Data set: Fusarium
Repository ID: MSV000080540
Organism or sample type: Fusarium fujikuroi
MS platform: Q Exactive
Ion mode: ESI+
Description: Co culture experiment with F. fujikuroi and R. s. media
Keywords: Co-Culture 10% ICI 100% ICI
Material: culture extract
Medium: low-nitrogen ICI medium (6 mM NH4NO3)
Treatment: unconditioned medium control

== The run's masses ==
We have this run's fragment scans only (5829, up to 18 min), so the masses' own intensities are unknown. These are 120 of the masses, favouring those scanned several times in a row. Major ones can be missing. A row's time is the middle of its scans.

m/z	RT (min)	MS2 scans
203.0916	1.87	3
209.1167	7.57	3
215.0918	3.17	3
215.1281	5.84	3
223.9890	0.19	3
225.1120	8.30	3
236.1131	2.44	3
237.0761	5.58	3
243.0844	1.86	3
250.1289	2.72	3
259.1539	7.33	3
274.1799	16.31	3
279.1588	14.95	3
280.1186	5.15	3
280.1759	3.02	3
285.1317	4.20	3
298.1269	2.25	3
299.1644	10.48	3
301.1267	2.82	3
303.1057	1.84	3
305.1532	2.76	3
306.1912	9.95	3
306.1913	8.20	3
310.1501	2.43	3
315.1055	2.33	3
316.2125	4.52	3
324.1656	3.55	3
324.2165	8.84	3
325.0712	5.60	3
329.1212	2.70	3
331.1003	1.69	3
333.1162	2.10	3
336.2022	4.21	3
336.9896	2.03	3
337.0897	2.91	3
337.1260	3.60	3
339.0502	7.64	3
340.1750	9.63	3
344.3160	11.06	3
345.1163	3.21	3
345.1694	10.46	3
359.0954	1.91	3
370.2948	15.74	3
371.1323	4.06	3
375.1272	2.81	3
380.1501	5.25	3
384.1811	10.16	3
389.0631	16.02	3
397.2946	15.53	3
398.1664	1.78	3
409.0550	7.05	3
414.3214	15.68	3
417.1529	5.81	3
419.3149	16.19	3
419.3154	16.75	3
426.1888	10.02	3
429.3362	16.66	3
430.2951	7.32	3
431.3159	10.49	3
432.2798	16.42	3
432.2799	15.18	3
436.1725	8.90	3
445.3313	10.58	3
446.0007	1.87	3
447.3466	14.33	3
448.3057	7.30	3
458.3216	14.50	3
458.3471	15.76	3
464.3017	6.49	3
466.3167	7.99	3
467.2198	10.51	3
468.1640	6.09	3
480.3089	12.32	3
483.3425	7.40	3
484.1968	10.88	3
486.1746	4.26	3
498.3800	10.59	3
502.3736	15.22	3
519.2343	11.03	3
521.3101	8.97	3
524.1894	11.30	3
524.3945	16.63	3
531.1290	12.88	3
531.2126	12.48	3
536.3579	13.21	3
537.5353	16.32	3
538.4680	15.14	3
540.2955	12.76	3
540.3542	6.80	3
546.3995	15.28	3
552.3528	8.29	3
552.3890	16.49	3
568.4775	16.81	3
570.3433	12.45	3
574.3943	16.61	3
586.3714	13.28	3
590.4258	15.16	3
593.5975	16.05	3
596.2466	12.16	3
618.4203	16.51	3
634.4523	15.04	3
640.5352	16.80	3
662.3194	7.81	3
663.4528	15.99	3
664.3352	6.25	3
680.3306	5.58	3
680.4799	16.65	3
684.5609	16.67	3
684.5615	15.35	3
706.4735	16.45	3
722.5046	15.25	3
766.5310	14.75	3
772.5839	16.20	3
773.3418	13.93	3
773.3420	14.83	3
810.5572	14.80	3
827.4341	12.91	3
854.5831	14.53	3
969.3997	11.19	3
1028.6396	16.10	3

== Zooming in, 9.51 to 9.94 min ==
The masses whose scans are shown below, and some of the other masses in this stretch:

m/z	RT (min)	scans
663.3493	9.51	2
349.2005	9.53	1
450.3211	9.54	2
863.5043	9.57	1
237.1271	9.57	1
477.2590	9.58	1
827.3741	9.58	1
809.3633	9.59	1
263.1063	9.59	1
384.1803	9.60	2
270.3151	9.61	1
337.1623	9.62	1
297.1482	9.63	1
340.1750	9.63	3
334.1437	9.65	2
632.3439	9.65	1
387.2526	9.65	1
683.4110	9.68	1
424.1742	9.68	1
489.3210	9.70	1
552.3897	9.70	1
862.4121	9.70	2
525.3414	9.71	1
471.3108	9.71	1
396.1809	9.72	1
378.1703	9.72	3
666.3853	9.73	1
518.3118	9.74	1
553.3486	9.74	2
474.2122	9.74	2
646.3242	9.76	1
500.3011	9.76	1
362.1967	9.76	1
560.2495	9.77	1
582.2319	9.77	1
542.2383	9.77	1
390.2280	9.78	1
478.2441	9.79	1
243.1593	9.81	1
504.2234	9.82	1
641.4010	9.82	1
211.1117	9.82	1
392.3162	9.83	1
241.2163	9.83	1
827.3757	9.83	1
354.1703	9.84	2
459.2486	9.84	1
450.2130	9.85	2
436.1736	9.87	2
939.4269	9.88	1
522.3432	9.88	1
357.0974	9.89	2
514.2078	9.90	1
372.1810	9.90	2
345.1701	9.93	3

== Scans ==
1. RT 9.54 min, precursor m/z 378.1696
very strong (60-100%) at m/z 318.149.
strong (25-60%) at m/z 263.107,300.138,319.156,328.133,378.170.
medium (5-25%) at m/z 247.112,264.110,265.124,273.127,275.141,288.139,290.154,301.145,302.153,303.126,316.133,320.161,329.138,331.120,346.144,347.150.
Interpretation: Tentative composition C23H24NO4+. Confidence 0.59.
Peaks:
  378.170: C23H24NO4+ precursor
  346.144: C22H20NO3+
  328.133: C22H18NO2+
  319.156: C21H21NO2+•
  318.149: C21H20NO2+
  316.133: C21H18NO2+
  301.145: C18H21O4+
  300.138: C21H18NO+
  290.154: C20H20NO+
  288.139: C20H18NO+
  273.127: C20H17O+
  265.124: C18H17O2+
  263.107: C18H15O2+
  247.112: C18H15O+

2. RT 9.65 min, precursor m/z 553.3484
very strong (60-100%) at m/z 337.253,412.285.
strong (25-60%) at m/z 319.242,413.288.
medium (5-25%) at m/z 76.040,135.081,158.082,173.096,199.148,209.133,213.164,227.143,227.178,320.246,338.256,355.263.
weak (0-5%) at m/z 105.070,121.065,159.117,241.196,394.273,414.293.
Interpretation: Tentative composition C29H49N2O8+. Confidence 0.56.
Peaks:
  412.285: C26H38NO3+
  355.263: C24H35O2+
  227.143: C16H19O+
  213.164: C16H21+
  209.133: C16H17+
  199.148: C15H19+
  173.096: C12H13O+
  158.082: C7H12NO3+
  135.081: C9H11O+
  121.065: C8H9O+
  105.070: C8H9+
  76.040: C2H6NO2+

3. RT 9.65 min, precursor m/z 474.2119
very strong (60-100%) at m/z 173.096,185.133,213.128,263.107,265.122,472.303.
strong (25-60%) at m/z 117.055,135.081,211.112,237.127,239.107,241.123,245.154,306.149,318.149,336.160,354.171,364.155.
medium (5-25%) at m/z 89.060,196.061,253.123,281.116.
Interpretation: C25H32NO8+; most likely C25H31NO8 as [M+H]+. No structure assigned. Confidence 0.94.
Peaks:
  364.155: C22H22NO4+
  354.171: C21H24NO4+
  336.160: C21H22NO3+
  306.149: C20H20NO2+
  265.122: C18H17O2+
  263.107: C18H15O2+
  253.123: C17H17O2+
  245.154: C16H21O2+
  241.123: C16H17O2+
  239.107: C16H15O2+
  237.127: C17H17O+
  213.128: C15H17O+
  211.112: C15H15O+
  196.061: C9H10NO4+
  185.133: C14H17+
  173.096: C12H13O+
  135.081: C9H11O+
  117.055: C5H9O3+
  89.060: C4H9O2+

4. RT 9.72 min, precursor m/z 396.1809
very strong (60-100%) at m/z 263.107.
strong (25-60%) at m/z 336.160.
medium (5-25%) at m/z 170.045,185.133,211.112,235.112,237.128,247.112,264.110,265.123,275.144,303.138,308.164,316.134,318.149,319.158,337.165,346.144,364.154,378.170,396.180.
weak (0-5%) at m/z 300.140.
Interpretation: C23H26NO5+; most likely C23H25NO5 as [M+H]+. No structure assigned. Confidence 0.80.
Peaks:
  396.180: C23H26NO5+ precursor
  378.170: C23H24NO4+
  364.154: C22H22NO4+
  346.144: C22H20NO3+
  336.160: C21H22NO3+
  319.158: C21H21NO2+•
  318.149: C21H20NO2+
  316.134: C21H18NO2+
  303.138: C21H19O2+
  300.140: C21H18NO+
  275.144: C20H19O+
  265.123: C18H17O2+
  263.107: C18H15O2+
  247.112: C18H15O+
  237.128: C17H17O+
  235.112: C17H15O+
  211.112: C15H15O+
  185.133: C14H17+
  170.045: C7H8NO4+

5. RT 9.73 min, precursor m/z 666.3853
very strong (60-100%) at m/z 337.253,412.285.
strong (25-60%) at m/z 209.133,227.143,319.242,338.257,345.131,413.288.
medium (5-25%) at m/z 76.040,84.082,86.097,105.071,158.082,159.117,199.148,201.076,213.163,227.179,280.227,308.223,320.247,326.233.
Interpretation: C35H56NO11+; most likely C35H55NO11 as [M+H]+. No structure assigned. Confidence 0.76.
Peaks:
  412.285: C26H38NO3+
  337.253: C24H33O+
  326.233: C18H32NO4+
  319.242: C24H31+
  308.223: C18H30NO3+
  280.227: C17H30NO2+
  227.143: C16H19O+
  213.163: C16H21+
  209.133: C16H17+
  201.076: C9H13O5+
  199.148: C15H19+
  159.117: C12H15+
  158.082: C7H12NO3+
  105.071: C8H9+
  86.097: C5H12N+
  84.082: C5H10N+
  76.040: C2H6NO2+

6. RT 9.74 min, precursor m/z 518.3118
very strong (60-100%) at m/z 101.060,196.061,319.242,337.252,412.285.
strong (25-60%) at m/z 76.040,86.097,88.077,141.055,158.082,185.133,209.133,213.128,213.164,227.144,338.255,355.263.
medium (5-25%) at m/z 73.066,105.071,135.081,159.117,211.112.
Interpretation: Tentative formulas, best first: C29H44NO7+, score 0.78. Under C29H44NO7+: assigned ions: 412.285 C26H38NO3+, 355.263 C24H35O2+, 337.252 C24H33O+, 319.242 C24H31+, 227.144 C16H19O+, 213.164 C16H21+, 213.128 C15H17O+, 211.112 C15H15O+, 209.133 C16H17+, 196.061 C9H10NO4+, 185.133 C14H17+, 159.117 C12H15+, 158.082 C7H12NO3+, 141.055 C7H9O3+, 135.081 C9H11O+, 105.071 C8H9+, 101.060 C5H9O2+, 73.066 C4H9O+.

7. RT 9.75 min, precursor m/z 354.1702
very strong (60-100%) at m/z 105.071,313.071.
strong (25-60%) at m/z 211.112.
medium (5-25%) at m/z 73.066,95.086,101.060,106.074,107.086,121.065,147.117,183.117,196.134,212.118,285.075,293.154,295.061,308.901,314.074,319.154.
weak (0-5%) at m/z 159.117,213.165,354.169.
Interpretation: Tentative composition C21H24NO4+. Another ion of the same compound would help confirm this. Confidence 0.82.
Peaks:
  354.169: C21H24NO4+ precursor
  293.154: C20H21O2+
  213.165: C16H21+
  211.112: C15H15O+
  196.134: C11H18NO2+
  183.117: C14H15+
  159.117: C12H15+
  147.117: C11H15+
  121.065: C8H9O+
  107.086: C8H11+
  105.071: C8H9+
  101.060: C5H9O2+
  95.086: C7H11+
  73.066: C4H9O+

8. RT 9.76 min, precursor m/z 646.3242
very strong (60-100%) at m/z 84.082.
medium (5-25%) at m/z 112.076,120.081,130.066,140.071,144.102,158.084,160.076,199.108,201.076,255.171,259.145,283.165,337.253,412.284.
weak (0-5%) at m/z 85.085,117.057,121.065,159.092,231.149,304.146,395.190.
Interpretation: C35H44N5O7+; most likely C35H43N5O7 as [M+H]+. No structure assigned. Confidence 0.85. Likely class: Carboxylic acids and derivatives.
Peaks:
  337.253: C24H33O+
  283.165: C14H23N2O4+
  259.145: C15H19N2O2+
  255.171: C13H23N2O3+
  231.149: C14H19N2O+
  201.076: C9H13O5+
  199.108: C9H15N2O3+
  160.076: C10H10NO+
  144.102: C7H14NO2+
  140.071: C7H10NO2+
  130.066: C9H8N+
  121.065: C8H9O+
  120.081: C8H10N+
  112.076: C6H10NO+
  84.082: C5H10N+
Structure candidates for C35H43N5O7 [M+H]+, most likely first:
  apicidin F, COn1cc(CC2N=C(O)C(CCCCCC(=O)O)N=C(O)C3CCCCN3C(=O)C(Cc3ccccc3)N=C2O)c2ccccc21 14%
  not listed 86%

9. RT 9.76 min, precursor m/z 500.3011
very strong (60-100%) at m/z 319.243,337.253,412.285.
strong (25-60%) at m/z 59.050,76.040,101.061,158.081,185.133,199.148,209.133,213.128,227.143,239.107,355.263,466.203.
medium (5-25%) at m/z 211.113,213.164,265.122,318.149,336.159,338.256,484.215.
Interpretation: Tentative formulas, best first: C29H42NO6+, score 0.65. Under C29H42NO6+: peaks explained: 412.285 C26H38NO3+, 355.263 C24H35O2+, 337.253 C24H33O+, 319.243 C24H31+, 265.122 C18H17O2+, 239.107 C16H15O2+, 227.143 C16H19O+, 213.164 C16H21+, 213.128 C15H17O+, 211.113 C15H15O+, 209.133 C16H17+, 199.148 C15H19+, 185.133 C14H17+, 158.081 C7H12NO3+, 101.061 C5H9O2+, 76.040 C2H6NO2+, 59.050 C3H7O+.

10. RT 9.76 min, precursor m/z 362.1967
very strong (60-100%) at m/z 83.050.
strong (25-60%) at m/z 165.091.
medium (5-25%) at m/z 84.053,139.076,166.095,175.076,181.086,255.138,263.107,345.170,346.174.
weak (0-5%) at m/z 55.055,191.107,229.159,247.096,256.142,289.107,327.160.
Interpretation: C20H28NO5+; most likely C20H24O5 as [M+NH4]+. No structure assigned. Confidence 0.99.
Peaks:
  345.170: C20H25O5+
  263.107: C18H15O2+
  255.138: C17H19O2+
  181.086: C10H13O3+
  175.076: C11H11O2+
  165.091: C10H13O2+
  139.076: C8H11O2+
  83.050: C5H7O+
  55.055: C4H7+

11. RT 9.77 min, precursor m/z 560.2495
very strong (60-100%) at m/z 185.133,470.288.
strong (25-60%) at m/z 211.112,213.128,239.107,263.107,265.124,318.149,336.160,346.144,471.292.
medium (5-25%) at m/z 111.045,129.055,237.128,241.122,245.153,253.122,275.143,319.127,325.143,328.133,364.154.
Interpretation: Low-mass fragments fit 129.055 C6H9O3+, 111.045 C6H7O2+.

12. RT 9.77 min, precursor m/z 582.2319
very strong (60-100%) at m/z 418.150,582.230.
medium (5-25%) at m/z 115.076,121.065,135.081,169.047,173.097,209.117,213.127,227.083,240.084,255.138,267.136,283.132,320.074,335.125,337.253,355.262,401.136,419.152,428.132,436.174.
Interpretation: Low-mass fragments fit 135.081 C9H11O+, 121.065 C8H9O+, 115.076 C6H11O2+. Tentative formulas, best first: C29H37NNaO10+, score 0.37.

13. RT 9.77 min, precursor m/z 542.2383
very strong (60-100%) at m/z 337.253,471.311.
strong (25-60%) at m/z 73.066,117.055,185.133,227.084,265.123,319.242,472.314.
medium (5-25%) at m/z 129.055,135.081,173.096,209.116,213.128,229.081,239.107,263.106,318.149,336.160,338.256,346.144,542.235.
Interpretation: Low-mass fragments fit 135.081 C9H11O+, 129.055 C6H9O3+, 117.055 C5H9O3+, 73.066 C4H9O+.

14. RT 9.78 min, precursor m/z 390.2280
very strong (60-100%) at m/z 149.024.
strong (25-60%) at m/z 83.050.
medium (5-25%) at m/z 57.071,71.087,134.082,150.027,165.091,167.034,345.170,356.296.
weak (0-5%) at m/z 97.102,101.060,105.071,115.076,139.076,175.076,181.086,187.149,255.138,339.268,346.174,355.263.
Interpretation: C22H32NO5+; most likely C22H28O5 as [M+NH4]+. No structure assigned. Confidence 0.93.
Peaks:
  345.170: C20H25O5+
  255.138: C17H19O2+
  187.149: C14H19+
  167.034: C8H7O4+
  165.091: C10H13O2+
  149.024: C8H5O3+
  97.102: C7H13+
  83.050: C5H7O+
  71.087: C5H11+
  57.071: C4H9+

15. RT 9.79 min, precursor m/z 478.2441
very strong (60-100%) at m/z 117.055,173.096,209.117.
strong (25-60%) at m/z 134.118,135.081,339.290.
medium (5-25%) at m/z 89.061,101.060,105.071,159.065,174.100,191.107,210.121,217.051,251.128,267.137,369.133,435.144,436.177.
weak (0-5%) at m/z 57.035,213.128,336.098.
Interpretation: Composition C25H36NO8+; not identified further. Confidence 0.99. Likely class: Benzene and substituted derivatives.
Peaks:
  251.128: C14H19O4+
  217.051: C12H9O4+
  213.128: C15H17O+
  209.117: C12H17O3+
  191.107: C12H15O2+
  173.096: C12H13O+
  159.065: C7H11O4+
  135.081: C9H11O+
  117.055: C5H9O3+
  105.071: C8H9+
  101.060: C5H9O2+
  89.061: C4H9O2+
  57.035: C3H5O+

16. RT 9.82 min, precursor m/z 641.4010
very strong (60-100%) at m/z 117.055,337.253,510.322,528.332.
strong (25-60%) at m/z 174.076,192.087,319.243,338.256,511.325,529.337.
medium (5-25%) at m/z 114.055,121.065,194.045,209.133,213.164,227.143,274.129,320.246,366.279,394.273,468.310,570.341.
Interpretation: C33H57N2O10+; most likely C33H53NO10 as [M+NH4]+. No structure assigned. Confidence 0.92.
Peaks:
  528.332: C31H46NO6+
  510.322: C31H44NO5+
  468.310: C26H44O7+•
  394.273: C23H38O5+•
  366.279: C22H38O4+•
  337.253: C24H33O+
  319.243: C24H31+
  274.129: C12H20NO6+
  227.143: C16H19O+
  213.164: C16H21+
  209.133: C16H17+
  194.045: C9H8NO4+
  192.087: C7H14NO5+
  174.076: C7H12NO4+
  121.065: C8H9O+
  117.055: C5H9O3+
  114.055: C5H8NO2+

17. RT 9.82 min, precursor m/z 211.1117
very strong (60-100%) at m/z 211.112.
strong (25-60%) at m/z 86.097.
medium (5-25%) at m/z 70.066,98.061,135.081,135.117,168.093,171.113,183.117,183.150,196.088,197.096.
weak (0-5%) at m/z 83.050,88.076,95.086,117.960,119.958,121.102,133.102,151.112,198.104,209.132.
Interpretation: Neutral losses: CO to 183.117. Low-mass fragments fit 135.117 C10H15+, 135.081 C9H11O+, 133.102 C10H13+, 121.102 C9H13+, 95.086 C7H11+, 88.076 C4H10NO+, 86.097 C5H12N+, 83.050 C5H7O+. Often a marker: 86.097 (leucine or isoleucine immonium); isomers are possible.

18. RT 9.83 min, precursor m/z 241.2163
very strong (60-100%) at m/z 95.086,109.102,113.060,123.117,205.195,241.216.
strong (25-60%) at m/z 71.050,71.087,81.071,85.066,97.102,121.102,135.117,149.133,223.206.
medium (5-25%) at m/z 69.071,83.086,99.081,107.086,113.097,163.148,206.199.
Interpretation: C15H29O2+; most likely C15H28O2 as [M+H]+. No structure assigned. Confidence 0.84.
Peaks:
  241.216: C15H29O2+ precursor
  223.206: C15H27O+
  205.195: C15H25+
  163.148: C12H19+
  123.117: C9H15+
  121.102: C9H13+
  113.097: C7H13O+
  113.060: C6H9O2+
  109.102: C8H13+
  107.086: C8H11+
  99.081: C6H11O+
  97.102: C7H13+
  95.086: C7H11+
  85.066: C5H9O+
  83.086: C6H11+
  81.071: C6H9+
  71.087: C5H11+
  71.050: C4H7O+
  69.071: C5H9+

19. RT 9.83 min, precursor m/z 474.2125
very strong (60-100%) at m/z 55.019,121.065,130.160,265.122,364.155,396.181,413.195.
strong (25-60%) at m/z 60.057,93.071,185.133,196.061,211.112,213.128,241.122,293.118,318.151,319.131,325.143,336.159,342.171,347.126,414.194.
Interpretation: C25H32NO8+; most likely C25H31NO8 as [M+H]+. No structure assigned. Confidence 0.94.
Peaks:
  414.194: C23H28NO6+
  413.195: C24H29O6+
  396.181: C23H26NO5+
  364.155: C22H22NO4+
  342.171: C20H24NO4+
  336.159: C21H22NO3+
  293.118: C19H17O3+
  265.122: C18H17O2+
  241.122: C16H17O2+
  213.128: C15H17O+
  211.112: C15H15O+
  196.061: C9H10NO4+
  185.133: C14H17+
  130.160: C8H20N+
  121.065: C8H9O+
  93.071: C7H9+
  55.019: C3H3O+

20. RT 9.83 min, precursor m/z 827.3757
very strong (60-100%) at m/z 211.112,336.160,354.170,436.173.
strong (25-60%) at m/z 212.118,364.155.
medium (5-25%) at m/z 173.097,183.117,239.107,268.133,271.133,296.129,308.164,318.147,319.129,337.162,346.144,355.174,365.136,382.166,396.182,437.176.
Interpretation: Composition C46H55N2O12+; not identified further. Confidence 0.98.
Peaks:
  436.173: C32H22NO+
  396.182: C23H26NO5+
  382.166: C22H24NO5+
  365.136: C17H21N2O7+
  364.155: C22H22NO4+
  354.170: C21H24NO4+
  346.144: C22H20NO3+
  336.160: C21H22NO3+
  319.129: C16H19N2O5+
  318.147: C18H22O5+•
  308.164: C20H22NO2+
  296.129: C18H18NO3+
  271.133: C17H19O3+
  268.133: C17H18NO2+
  239.107: C16H15O2+
  211.112: C15H15O+
  183.117: C14H15+
  173.097: C12H13O+

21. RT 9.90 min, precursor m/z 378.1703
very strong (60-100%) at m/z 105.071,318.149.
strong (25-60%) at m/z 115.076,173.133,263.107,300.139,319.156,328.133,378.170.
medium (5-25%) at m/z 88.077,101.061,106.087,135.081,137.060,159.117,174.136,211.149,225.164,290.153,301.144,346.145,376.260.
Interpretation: Composition C23H24NO4+; not identified further. Another ion of the same compound would help confirm this. Confidence 0.96.
Peaks:
  378.170: C23H24NO4+ precursor
  346.145: C22H20NO3+
  328.133: C22H18NO2+
  318.149: C21H20NO2+
  300.139: C21H18NO+
  263.107: C18H15O2+
  225.164: C17H21+
  211.149: C16H19+
  173.133: C13H17+
  159.117: C12H15+
  137.060: C8H9O2+
  135.081: C9H11O+
  115.076: C6H11O2+
  106.087: C4H12NO2+
  105.071: C8H9+
  101.061: C5H9O2+
  88.077: C4H10NO+

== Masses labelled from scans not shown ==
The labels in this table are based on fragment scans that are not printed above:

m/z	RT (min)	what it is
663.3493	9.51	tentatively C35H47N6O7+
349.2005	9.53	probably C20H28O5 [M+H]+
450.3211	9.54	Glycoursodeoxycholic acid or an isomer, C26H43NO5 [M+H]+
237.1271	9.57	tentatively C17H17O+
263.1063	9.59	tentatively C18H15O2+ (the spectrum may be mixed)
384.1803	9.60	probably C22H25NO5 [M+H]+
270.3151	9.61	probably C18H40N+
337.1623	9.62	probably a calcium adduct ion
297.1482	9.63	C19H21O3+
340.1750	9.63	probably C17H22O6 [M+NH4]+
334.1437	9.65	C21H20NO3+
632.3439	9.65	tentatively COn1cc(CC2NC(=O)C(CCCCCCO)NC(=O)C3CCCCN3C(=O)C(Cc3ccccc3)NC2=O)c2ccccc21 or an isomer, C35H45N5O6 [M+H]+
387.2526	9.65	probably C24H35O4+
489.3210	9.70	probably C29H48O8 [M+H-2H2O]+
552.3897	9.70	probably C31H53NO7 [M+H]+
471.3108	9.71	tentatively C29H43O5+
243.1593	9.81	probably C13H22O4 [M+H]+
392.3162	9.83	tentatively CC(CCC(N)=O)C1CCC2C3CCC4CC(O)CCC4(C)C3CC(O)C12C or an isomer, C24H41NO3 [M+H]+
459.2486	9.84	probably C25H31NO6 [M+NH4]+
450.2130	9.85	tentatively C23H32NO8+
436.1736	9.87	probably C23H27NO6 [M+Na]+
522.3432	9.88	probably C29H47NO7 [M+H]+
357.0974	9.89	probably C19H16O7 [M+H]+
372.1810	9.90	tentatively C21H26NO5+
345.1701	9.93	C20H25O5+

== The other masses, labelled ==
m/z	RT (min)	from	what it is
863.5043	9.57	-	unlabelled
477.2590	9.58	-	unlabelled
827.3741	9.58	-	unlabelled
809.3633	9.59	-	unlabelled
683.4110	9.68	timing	probably [M+NH4]+ of the molecule that gives 666.3853 (C35H55NO11)
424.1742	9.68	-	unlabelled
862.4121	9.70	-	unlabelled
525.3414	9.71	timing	probably [M+H]+ of the molecule that gives 489.3210 (C29H48O8)
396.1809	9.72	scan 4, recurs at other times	probably C23H25NO5 [M+H]+ (perhaps background, or a peak's tail)
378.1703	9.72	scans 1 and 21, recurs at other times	tentatively C23H24NO4+ (perhaps background, or a peak's tail)
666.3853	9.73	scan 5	probably C35H55NO11 [M+H]+
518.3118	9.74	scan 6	unlabelled
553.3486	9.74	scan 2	tentatively C29H49N2O8+
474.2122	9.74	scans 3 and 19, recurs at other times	probably C25H31NO8 [M+H]+ (perhaps background, or a peak's tail)
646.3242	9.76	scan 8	probably C35H43N5O7 [M+H]+
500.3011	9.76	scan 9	unlabelled
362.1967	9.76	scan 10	probably C20H24O5 [M+NH4]+
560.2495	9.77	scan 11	unlabelled
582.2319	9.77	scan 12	unlabelled
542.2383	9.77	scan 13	unlabelled
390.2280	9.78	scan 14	probably C22H28O5 [M+NH4]+
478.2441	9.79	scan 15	C25H36NO8+
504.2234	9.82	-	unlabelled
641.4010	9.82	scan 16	probably C33H53NO10 [M+NH4]+
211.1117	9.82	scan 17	unlabelled
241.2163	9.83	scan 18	probably C15H28O2 [M+H]+
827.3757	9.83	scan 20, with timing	probably [2M+H]+ of the molecule that gives 436.1736 (C23H27NO6)
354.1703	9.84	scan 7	tentatively C21H24NO4+
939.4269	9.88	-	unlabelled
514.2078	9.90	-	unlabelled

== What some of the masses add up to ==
- At 9.70 min, 2 masses probably come from one molecule, C29H48O8: 489.3210 [M+H-2H2O]+ and 525.3414 [M+H]+.
- At 9.73 min, 2 masses probably come from one molecule, C35H55NO11: 666.3853 [M+H]+ and 683.4110 [M+NH4]+.
- At 9.87 min, 2 masses probably come from one molecule, C23H27NO6: 436.1736 [M+Na]+ and 827.3757 [2M+H]+.